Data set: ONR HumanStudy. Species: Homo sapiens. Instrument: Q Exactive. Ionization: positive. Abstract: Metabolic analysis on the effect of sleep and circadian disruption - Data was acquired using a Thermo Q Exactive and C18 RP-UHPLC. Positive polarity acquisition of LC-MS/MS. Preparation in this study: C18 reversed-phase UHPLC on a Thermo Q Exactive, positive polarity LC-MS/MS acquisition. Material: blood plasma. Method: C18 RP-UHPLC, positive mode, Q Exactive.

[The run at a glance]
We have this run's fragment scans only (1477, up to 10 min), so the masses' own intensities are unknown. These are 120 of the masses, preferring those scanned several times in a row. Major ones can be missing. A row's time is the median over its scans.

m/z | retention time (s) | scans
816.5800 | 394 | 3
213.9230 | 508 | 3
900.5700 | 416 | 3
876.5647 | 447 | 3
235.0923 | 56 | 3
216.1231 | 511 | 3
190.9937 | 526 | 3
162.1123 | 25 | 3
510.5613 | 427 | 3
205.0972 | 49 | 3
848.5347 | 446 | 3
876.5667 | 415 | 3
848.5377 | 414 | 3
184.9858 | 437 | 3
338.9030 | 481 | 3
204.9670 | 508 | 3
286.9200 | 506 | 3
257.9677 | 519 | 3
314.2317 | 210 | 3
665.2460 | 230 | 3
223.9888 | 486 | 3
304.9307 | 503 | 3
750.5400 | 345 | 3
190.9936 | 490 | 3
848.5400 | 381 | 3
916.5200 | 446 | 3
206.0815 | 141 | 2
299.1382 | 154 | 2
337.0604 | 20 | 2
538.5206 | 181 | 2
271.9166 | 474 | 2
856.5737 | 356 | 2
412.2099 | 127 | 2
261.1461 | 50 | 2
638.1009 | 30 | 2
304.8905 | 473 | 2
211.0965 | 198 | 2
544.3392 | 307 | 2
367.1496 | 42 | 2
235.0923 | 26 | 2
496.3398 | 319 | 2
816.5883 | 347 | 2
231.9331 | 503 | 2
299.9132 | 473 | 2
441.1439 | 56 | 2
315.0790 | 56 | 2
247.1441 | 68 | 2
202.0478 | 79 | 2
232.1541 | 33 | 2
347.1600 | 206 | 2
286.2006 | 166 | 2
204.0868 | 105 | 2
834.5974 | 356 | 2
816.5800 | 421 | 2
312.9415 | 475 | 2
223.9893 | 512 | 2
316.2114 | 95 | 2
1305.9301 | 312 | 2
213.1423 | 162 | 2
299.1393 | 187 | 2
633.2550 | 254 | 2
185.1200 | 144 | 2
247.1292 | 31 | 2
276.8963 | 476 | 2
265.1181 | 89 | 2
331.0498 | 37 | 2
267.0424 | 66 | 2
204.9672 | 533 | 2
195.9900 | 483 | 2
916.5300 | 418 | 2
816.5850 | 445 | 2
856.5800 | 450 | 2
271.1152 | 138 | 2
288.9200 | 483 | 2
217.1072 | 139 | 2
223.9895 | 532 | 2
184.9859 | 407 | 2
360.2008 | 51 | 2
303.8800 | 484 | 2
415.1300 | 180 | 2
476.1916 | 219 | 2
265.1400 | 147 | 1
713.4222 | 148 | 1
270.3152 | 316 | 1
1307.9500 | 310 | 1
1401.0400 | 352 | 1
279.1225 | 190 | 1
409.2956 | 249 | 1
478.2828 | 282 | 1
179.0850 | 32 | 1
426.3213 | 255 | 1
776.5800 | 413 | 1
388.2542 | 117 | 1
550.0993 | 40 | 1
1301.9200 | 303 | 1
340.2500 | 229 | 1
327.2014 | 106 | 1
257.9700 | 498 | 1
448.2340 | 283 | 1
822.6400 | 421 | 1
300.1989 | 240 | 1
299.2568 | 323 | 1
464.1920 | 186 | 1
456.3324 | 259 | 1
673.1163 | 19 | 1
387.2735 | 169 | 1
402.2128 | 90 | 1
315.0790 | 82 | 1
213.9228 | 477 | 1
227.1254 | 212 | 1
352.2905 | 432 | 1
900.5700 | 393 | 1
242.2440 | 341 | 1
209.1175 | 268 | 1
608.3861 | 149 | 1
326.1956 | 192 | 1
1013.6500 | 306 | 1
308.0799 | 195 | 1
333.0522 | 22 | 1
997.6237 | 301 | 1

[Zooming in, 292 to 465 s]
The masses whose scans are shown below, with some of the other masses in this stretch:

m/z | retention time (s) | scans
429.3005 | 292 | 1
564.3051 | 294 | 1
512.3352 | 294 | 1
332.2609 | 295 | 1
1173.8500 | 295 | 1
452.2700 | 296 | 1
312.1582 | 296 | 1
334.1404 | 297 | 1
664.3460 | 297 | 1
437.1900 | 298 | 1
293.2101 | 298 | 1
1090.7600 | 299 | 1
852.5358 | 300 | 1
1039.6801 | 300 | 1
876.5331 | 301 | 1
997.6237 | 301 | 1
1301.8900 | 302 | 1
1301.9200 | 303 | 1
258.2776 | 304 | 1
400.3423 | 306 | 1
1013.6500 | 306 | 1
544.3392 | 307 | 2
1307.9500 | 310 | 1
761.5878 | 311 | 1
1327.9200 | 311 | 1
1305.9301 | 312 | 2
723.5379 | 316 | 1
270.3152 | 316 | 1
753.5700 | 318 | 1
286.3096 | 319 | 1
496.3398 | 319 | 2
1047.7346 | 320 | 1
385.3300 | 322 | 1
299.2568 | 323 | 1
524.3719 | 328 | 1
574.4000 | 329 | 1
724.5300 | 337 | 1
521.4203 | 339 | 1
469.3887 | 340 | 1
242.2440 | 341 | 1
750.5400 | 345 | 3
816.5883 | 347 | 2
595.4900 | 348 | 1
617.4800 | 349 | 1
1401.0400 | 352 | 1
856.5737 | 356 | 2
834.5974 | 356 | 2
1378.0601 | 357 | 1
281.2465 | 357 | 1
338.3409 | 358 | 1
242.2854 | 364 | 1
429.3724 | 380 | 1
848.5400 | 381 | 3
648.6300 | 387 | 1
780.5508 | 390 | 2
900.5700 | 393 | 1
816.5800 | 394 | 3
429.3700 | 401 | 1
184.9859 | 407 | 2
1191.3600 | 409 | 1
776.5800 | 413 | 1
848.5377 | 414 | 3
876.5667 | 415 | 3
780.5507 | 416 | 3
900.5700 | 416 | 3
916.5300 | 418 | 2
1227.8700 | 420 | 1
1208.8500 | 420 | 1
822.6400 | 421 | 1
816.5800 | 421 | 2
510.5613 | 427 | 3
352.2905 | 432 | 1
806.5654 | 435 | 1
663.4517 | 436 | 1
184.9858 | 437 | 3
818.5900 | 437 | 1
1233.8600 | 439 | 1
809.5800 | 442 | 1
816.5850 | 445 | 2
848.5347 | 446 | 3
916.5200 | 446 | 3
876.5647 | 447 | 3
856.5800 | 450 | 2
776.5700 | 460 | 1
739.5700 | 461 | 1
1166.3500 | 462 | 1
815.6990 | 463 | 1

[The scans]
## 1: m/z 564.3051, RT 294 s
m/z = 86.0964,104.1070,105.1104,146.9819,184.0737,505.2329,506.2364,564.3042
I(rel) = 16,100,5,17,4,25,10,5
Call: A weak lead: LPC 20:5, C28H48NO7P, [M+Na]+. (p = 0.50).
Peaks: 86.0964 = C5H12N+; 104.1070 = C5H14NO+; 146.9819 = C2H5NaO4P+; 505.2329 = C25H39NaO7P+ (loss of C3H9N); 564.3042 = C28H48NNaO7P+ (precursor)

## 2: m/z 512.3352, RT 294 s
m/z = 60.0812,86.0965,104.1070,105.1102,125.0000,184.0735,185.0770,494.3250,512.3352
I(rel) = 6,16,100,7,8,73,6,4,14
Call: A weak lead: LPC 16:0;O, C24H50NO8P, [M+H]+. (p = 0.99).
Peaks: 60.0812 = C3H10N+; 86.0965 = C5H12N+; 104.1070 = C5H14NO+; 125.0000 = C2H6O4P+; 184.0735 = C5H15NO4P+; 494.3250 = C24H49NO7P+ (loss of H2O); 512.3352 = C24H51NO8P+ (precursor)

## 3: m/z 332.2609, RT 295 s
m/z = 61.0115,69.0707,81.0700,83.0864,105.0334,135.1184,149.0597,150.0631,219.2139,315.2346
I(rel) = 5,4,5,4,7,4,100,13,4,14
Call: Precursor loses NH3 to 315.2346. Candidate ion formulas, none certain: C18H38NO2S+, score 0.12. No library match.

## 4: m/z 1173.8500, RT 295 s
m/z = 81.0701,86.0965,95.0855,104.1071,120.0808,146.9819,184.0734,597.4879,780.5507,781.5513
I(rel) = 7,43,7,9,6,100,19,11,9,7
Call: By mass alone: 120.0808 C8H10N+, 104.1071 C5H14NO+, 95.0855 C7H11+, 86.0965 C5H12N+, 81.0701 C6H9+. No formula scored well. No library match.

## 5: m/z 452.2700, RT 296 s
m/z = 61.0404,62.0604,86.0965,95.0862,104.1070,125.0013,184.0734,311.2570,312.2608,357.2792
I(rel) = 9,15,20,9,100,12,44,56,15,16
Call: By mass alone: 104.1070 C5H14NO+, 95.0862 C7H11+, 86.0965 C5H12N+, 62.0604 C2H8NO+. Commonly read as 104.1070 (choline), though other structures fit. No formula scored well. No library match.

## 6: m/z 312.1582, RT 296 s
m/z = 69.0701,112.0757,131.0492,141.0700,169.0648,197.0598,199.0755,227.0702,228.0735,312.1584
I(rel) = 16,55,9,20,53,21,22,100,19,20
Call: Likely Piperettine, O=C(C=CC=CC=Cc1ccc2c(c1)OCO2)N1CCCCC1 (C19H21NO3, [M+H]+). (p = 0.72).
Peaks: 69.0701 = C5H9+; 112.0757 = C6H10NO+; 131.0492 = C9H7O+; 141.0700 = C11H9+; 169.0648 = C12H9O+; 197.0598 = C13H9O2+; 199.0755 = C13H11O2+; 227.0702 = C14H11O3+ (loss of C5H11N); 312.1584 = C19H22NO3+ (precursor)
Possible structures for C19H21NO3 [M+H]+ (probability): Piperettine, O=C(C=CC=CC=Cc1ccc2c(c1)OCO2)N1CCCCC1, p=72%; something else, p=28%

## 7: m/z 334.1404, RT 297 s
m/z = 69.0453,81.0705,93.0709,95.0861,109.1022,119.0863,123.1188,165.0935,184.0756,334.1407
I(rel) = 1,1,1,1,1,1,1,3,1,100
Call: Comes out with scan 6, and together they fit one molecule, C19H21NO3, as [M+H]+ there and [M+Na]+ here. Going by this scan only: By mass alone: 119.0863 C9H11+, 109.1022 C8H13+, 95.0861 C7H11+, 81.0705 C6H9+, 69.0453 C3H5N2+. No formula scored well. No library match.

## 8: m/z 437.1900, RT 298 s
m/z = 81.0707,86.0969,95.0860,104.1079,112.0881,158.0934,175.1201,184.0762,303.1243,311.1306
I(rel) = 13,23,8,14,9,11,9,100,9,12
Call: By mass alone: 104.1079 C5H14NO+, 95.0860 C7H11+, 86.0969 C5H12N+, 81.0707 C6H9+. No formula scored well. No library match.

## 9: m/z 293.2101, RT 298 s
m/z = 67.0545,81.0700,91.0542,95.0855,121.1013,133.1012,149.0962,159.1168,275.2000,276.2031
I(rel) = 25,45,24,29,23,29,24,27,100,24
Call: Ion C18H29O3+, likely [M+H]+ of C18H28O3; structure open. (p = 0.84). Class: Fatty Acyls.
Peaks: 67.0545 = C5H7+; 81.0700 = C6H9+; 91.0542 = C7H7+; 95.0855 = C7H11+; 121.1013 = C9H13+; 133.1012 = C10H13+; 149.0962 = C10H13O+; 159.1168 = C12H15+; 275.2000 = C18H27O2+ (loss of H2O)

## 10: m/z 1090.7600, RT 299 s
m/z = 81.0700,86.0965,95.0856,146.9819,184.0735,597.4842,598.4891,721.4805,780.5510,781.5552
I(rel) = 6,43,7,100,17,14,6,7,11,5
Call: By mass alone: 95.0856 C7H11+, 86.0965 C5H12N+, 81.0700 C6H9+. No formula scored well. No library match.

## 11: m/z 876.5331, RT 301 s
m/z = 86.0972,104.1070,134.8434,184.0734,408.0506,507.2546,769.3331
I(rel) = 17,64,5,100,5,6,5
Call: Ion C48H79NO11P+, likely [M+H]+ of C48H78NO11P; structure open. (p = 0.71).
Peaks: 86.0972 = C5H12N+; 104.1070 = C5H14NO+; 184.0734 = C5H15NO4P+
Possible structures for C48H78NO11P [M+H]+ (probability): CCC=CCC=CCC=CCC=CCC=CCCCC(=O)OC(COC(=O)CCCC=CCC1C(O)CC(=O)C1C=CC(O)CCCCC)COP(=O)([O-])OCC[N+](C)(C)C, p=4%; CCC=CCC=CCC=CCC=CCC=CCCCC(=O)OCC(COP(=O)([O-])OCC[N+](C)(C)C)OC(=O)CCCC=CCC1C(O)CC(=O)C1C=CC(O)CCCCC, p=4%; CCC=CCC(O)C=CC=CCC=CC=CC(O)C=CCCCC(=O)OCC(COP(=O)([O-])OCC[N+](C)(C)C)OC(=O)CCCCCCCCc1oc(CCC)c(C)c1C, p=3%; something else, p=89%

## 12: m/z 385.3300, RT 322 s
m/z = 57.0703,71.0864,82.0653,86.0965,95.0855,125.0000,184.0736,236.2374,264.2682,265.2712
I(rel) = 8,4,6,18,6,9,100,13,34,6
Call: By mass alone: 95.0855 C7H11+, 86.0965 C5H12N+, 82.0653 C5H8N+, 57.0703 C4H9+. No formula scored well. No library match.

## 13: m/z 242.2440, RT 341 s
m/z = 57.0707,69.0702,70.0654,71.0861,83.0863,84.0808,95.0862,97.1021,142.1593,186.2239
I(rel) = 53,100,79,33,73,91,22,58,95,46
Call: No formula scored well. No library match.

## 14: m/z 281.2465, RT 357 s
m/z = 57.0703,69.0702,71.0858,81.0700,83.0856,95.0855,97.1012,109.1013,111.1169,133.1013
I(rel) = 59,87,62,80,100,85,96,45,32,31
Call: Ion formula C18H33O2+; adduct and structure open. (p = 1.00). Class: Fatty Acyls.
Peaks: 57.0703 = C4H9+; 69.0702 = C5H9+; 71.0858 = C5H11+; 81.0700 = C6H9+; 83.0856 = C6H11+; 95.0855 = C7H11+; 97.1012 = C7H13+; 109.1013 = C8H13+; 111.1169 = C8H15+; 133.1013 = C10H13+

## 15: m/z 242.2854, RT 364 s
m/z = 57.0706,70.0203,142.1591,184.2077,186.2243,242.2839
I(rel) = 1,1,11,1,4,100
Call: Ion formula C16H36N+; adduct and structure open. (p = 1.00). Class: Organonitrogen compounds.
Peaks: 57.0706 = C4H9+; 142.1591 = C9H20N+; 242.2839 = C16H36N+ (precursor)

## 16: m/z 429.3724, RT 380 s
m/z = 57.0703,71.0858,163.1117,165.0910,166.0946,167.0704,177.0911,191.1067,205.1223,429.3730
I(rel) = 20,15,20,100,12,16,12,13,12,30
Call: Ion formula C29H49O2+; adduct and structure open. (p = 0.99). Class: Prenol lipids.
Peaks: 57.0703 = C4H9+; 71.0858 = C5H11+; 163.1117 = C11H15O+; 165.0910 = C10H13O2+; 177.0911 = C11H13O2+; 191.1067 = C12H15O2+; 205.1223 = C13H17O2+; 429.3730 = C29H49O2+ (precursor)
Possible structures (probability): Cc1c(C)c2c(c(C)c1O)C=CC(C)(CCCC(C)CCCC(C)CCCC(C)C)O2 as [M+H]+, p=12%; Tocopherylquinone, CC1=C(C)C(=O)C(CCC(C)(O)CCCC(C)CCCC(C)CCCC(C)C)=C(C)C1=O as [M+H-H2O]+, p=9%; Cc1c(C)c2c(c(C)c1O)CCC(C)(CCCC(C)CCCC(C)CCCC(C)(C)O)O2 as [M+H-H2O]+, p=4%; 13-hydroxy-alpha-tocopherol, Cc1c(C)c2c(c(C)c1O)CCC(C)(CCCC(C)CCCC(C)CCCC(C)CO)O2 as [M+H-H2O]+, p=3%; something else, p=72%

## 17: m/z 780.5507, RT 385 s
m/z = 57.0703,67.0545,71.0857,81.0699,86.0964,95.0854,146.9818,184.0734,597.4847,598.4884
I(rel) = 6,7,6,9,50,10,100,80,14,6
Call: Ion C42H80NNaO8P+, likely [M+Na]+ of C42H80NO8P; structure open. (p = 0.95).
Peaks: 57.0703 = C4H9+; 67.0545 = C5H7+; 71.0857 = C5H11+; 81.0699 = C6H9+; 86.0964 = C5H12N+; 95.0854 = C7H11+; 146.9818 = C2H5NaO4P+

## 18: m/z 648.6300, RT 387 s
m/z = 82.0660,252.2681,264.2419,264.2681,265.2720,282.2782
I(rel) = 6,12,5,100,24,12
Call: The fragments point to ceramide: Cer 18:1;O2/24:1, C42H81NO3, [M+H]+.
Peaks: 82.0660 = C5H8N+; 252.2681 = C17H34N+; 264.2681 = C18H34N+; 282.2782 = C18H36NO+

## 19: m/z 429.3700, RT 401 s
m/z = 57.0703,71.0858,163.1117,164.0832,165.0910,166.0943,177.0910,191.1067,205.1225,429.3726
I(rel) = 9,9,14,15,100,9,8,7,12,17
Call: Ion formula C29H49O2+; adduct and structure open. (p = 0.98). Class: Prenol lipids.
Peaks: 57.0703 = C4H9+; 71.0858 = C5H11+; 163.1117 = C11H15O+; 164.0832 = C10H12O2+•; 165.0910 = C10H13O2+; 177.0910 = C11H13O2+; 191.1067 = C12H15O2+; 205.1225 = C13H17O2+; 429.3726 = C29H49O2+ (precursor)
Possible structures for C29H48O2 [M+H]+ (probability): Cc1c(C)c2c(c(C)c1O)CCC(C)(C=CCC(C)CCCC(C)CCCC(C)C)O2, p=26%; something else, p=74%

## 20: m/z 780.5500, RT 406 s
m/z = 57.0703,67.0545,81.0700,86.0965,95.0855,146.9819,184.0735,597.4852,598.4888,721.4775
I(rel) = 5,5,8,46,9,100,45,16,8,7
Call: Ion C42H80NNaO8P+, likely [M+Na]+ of C42H80NO8P; structure open. (p = 0.96). Class: Glycerophospholipids.
Peaks: 57.0703 = C4H9+; 67.0545 = C5H7+; 81.0700 = C6H9+; 86.0965 = C5H12N+; 95.0855 = C7H11+; 146.9819 = C2H5NaO4P+; 721.4775 = C39H71NaO8P+ (loss of C3H9N)

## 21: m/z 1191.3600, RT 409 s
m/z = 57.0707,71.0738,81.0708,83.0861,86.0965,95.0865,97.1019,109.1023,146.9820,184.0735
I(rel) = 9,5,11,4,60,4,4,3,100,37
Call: By mass alone: 86.0965 C5H12N+, 81.0708 C6H9+, 57.0707 C4H9+. No formula scored well. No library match.

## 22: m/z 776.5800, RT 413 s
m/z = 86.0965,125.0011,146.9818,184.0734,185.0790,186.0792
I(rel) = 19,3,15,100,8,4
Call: Ion C42H83NO9P+, likely [M+H]+ of C42H82NO9P; structure open. (p = 0.83). Class: Glycerophospholipids.
Peaks: 86.0965 = C5H12N+; 184.0734 = C5H15NO4P+

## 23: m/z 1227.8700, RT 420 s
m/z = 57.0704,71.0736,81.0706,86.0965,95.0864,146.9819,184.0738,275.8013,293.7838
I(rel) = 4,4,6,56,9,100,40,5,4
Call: By mass alone: 95.0864 C7H11+, 86.0965 C5H12N+, 81.0706 C6H9+. No formula scored well. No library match.

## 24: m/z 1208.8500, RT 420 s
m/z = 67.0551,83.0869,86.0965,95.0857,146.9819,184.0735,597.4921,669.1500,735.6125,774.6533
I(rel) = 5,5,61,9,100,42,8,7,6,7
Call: By mass alone: 95.0857 C7H11+, 86.0965 C5H12N+, 67.0551 C5H7+. No formula scored well. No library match.

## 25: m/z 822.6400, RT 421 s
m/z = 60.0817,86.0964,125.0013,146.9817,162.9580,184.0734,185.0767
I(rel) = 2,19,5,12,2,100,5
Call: Ion C48H89NO7P+, likely [M+H]+ of C48H88NO7P; structure open. (p = 0.98). Class: Glycerophospholipids.
Peaks: 86.0964 = C5H12N+; 184.0734 = C5H15NO4P+

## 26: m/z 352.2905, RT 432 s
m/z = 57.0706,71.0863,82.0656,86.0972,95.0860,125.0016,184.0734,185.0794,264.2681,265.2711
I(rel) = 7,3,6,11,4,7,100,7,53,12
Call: By mass alone: 86.0972 C5H12N+, 82.0656 C5H8N+, 57.0706 C4H9+. No formula scored well. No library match.

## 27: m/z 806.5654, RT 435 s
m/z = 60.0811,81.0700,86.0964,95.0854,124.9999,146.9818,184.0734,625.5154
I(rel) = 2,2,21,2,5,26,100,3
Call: [M+H]+ of PC 38:6, C46H80NO8P. (p = 0.95).
Peaks: 86.0964 = C5H12N+; 124.9999 = C2H6O4P+; 184.0734 = C5H15NO4P+

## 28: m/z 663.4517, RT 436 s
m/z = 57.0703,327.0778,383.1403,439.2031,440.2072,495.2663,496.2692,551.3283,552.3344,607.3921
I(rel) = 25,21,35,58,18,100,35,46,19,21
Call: [M+H]+, C42H63O4P, CC(C)(C)c1ccc(OP(=O)(Oc2ccc(C(C)(C)C)cc2C(C)(C)C)Oc2ccc(C(C)(C)C)cc2C(C)(C)C)c(C(C)(C)C)c1, Tris(2,4-di-tert-butylphenyl)phosphate [level 2] Regioisomers cannot be ruled out by MS2. Compound class: Organic acids and derivatives > Organic phosphoric acids and derivatives.
Peaks: 327.0778 = C18H16O4P+; 383.1403 = C22H24O4P+; 439.2031 = C26H32O4P+; 495.2663 = C30H40O4P+; 551.3283 = C34H48O4P+; 607.3921 = C38H56O4P+ (loss of C4H8)

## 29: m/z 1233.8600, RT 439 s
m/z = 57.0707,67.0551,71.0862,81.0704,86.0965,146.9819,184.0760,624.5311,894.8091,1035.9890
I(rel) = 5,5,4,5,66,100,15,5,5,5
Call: By mass alone: 86.0965 C5H12N+, 81.0704 C6H9+, 67.0551 C5H7+, 57.0707 C4H9+. No formula scored well. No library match.

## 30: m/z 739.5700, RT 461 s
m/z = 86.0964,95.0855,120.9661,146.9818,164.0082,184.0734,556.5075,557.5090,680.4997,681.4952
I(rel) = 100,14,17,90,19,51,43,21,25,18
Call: Precursor loses C3H9N to 680.4997. By mass alone: 95.0855 C7H11+, 86.0964 C5H12N+. No formula scored well. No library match. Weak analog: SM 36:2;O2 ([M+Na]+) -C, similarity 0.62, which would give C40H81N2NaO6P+.

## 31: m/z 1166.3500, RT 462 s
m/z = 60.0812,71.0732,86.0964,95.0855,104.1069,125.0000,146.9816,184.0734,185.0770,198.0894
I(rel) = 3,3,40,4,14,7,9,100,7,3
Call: By mass alone: 104.1069 C5H14NO+, 86.0964 C5H12N+. No formula scored well. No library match.

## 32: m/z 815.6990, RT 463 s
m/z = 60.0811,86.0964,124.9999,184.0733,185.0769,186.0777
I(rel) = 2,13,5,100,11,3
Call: sphingomyelin; SM 42:1;O2; C47H95N2O6P; [M+H]+.
Peaks: 86.0964 = C5H12N+; 124.9999 = C2H6O4P+; 184.0733 = C5H15NO4P+

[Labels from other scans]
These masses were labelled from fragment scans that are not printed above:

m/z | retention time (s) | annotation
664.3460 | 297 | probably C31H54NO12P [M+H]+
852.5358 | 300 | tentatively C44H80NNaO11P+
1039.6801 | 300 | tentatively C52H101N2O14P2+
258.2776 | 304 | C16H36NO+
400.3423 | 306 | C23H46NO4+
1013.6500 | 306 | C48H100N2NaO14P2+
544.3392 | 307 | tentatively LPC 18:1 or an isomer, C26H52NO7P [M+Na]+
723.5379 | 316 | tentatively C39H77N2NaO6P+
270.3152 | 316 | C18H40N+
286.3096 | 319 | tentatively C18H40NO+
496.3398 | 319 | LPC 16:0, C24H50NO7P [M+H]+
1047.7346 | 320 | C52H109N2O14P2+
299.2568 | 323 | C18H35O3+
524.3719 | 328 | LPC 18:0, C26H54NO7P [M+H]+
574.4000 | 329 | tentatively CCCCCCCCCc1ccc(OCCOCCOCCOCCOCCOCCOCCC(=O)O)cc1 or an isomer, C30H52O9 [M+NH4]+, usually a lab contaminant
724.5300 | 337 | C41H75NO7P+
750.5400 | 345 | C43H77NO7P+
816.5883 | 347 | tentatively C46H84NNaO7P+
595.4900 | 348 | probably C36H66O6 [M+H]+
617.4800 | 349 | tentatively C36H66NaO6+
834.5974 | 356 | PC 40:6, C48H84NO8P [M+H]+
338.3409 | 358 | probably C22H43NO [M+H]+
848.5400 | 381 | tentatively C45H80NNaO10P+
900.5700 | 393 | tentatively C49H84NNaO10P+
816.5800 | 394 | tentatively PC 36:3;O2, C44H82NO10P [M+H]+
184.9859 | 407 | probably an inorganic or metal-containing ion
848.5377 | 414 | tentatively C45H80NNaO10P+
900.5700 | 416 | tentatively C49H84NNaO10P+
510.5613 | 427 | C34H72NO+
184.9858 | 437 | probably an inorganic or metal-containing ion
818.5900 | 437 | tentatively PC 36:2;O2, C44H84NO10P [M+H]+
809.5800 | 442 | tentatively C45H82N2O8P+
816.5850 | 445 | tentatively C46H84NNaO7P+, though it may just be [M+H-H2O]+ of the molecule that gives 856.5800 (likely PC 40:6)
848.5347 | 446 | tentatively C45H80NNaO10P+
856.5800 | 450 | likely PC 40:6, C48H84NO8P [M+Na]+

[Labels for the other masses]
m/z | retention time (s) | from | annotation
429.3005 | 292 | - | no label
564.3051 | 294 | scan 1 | tentatively LPC 20:5, C28H48NO7P [M+Na]+
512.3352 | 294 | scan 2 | tentatively LPC 16:0;O, C24H50NO8P [M+H]+
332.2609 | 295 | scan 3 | no label
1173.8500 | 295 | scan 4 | no label
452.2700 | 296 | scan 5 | no label
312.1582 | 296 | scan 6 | likely Piperettine, C19H21NO3 [M+H]+
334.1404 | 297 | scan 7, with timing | probably [M+Na]+ of the molecule that gives 312.1582 (likely Piperettine)
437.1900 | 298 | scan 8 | no label
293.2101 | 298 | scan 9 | probably C18H28O3 [M+H]+
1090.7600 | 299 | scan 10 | no label
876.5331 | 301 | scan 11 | probably C48H78NO11P [M+H]+
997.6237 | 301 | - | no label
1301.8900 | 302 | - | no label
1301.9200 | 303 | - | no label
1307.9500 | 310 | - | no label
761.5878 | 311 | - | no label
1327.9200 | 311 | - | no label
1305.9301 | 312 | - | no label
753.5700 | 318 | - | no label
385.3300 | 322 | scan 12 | no label
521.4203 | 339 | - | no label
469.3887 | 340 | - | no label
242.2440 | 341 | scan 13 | no label
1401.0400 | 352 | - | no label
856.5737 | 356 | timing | probably [M+Na]+ of the molecule that gives 834.5974 (PC 40:6)
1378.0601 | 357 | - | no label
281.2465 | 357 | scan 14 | C18H33O2+
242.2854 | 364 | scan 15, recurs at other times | C16H36N+ (perhaps background, or a peak's tail)
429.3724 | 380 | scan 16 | C29H49O2+
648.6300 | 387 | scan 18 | Cer 18:1;O2/24:1, C42H81NO3 [M+H]+
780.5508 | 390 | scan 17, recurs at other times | probably C42H80NO8P [M+Na]+ (perhaps background, or a peak's tail)
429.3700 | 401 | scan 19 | C29H49O2+
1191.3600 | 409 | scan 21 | no label
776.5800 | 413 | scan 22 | probably C42H82NO9P [M+H]+
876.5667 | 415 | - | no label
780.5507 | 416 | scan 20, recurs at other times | probably C42H80NO8P [M+Na]+ (perhaps background, or a peak's tail)
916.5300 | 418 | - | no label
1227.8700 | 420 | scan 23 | no label
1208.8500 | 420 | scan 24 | no label
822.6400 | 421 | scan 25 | probably C48H88NO7P [M+H]+
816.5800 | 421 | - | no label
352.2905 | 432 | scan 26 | no label
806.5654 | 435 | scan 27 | PC 38:6, C46H80NO8P [M+H]+
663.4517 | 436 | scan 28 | putatively Tris(2,4-di-tert-butylphenyl)phosphate, C42H63O4P [M+H]+, usually a lab contaminant
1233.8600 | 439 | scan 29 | no label
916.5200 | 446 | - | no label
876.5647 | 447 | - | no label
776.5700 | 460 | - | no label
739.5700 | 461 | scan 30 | no label
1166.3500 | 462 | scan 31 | no label
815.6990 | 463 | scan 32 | SM 42:1;O2, C47H95N2O6P [M+H]+

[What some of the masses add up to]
- At 296 s, 2 masses probably come from one molecule, likely Piperettine (C19H21NO3): 312.1582 [M+H]+ and 334.1404 [M+Na]+.
- At 356 s, 2 masses probably come from one molecule, PC 40:6 (C48H84NO8P): 834.5974 [M+H]+ and 856.5737 [M+Na]+.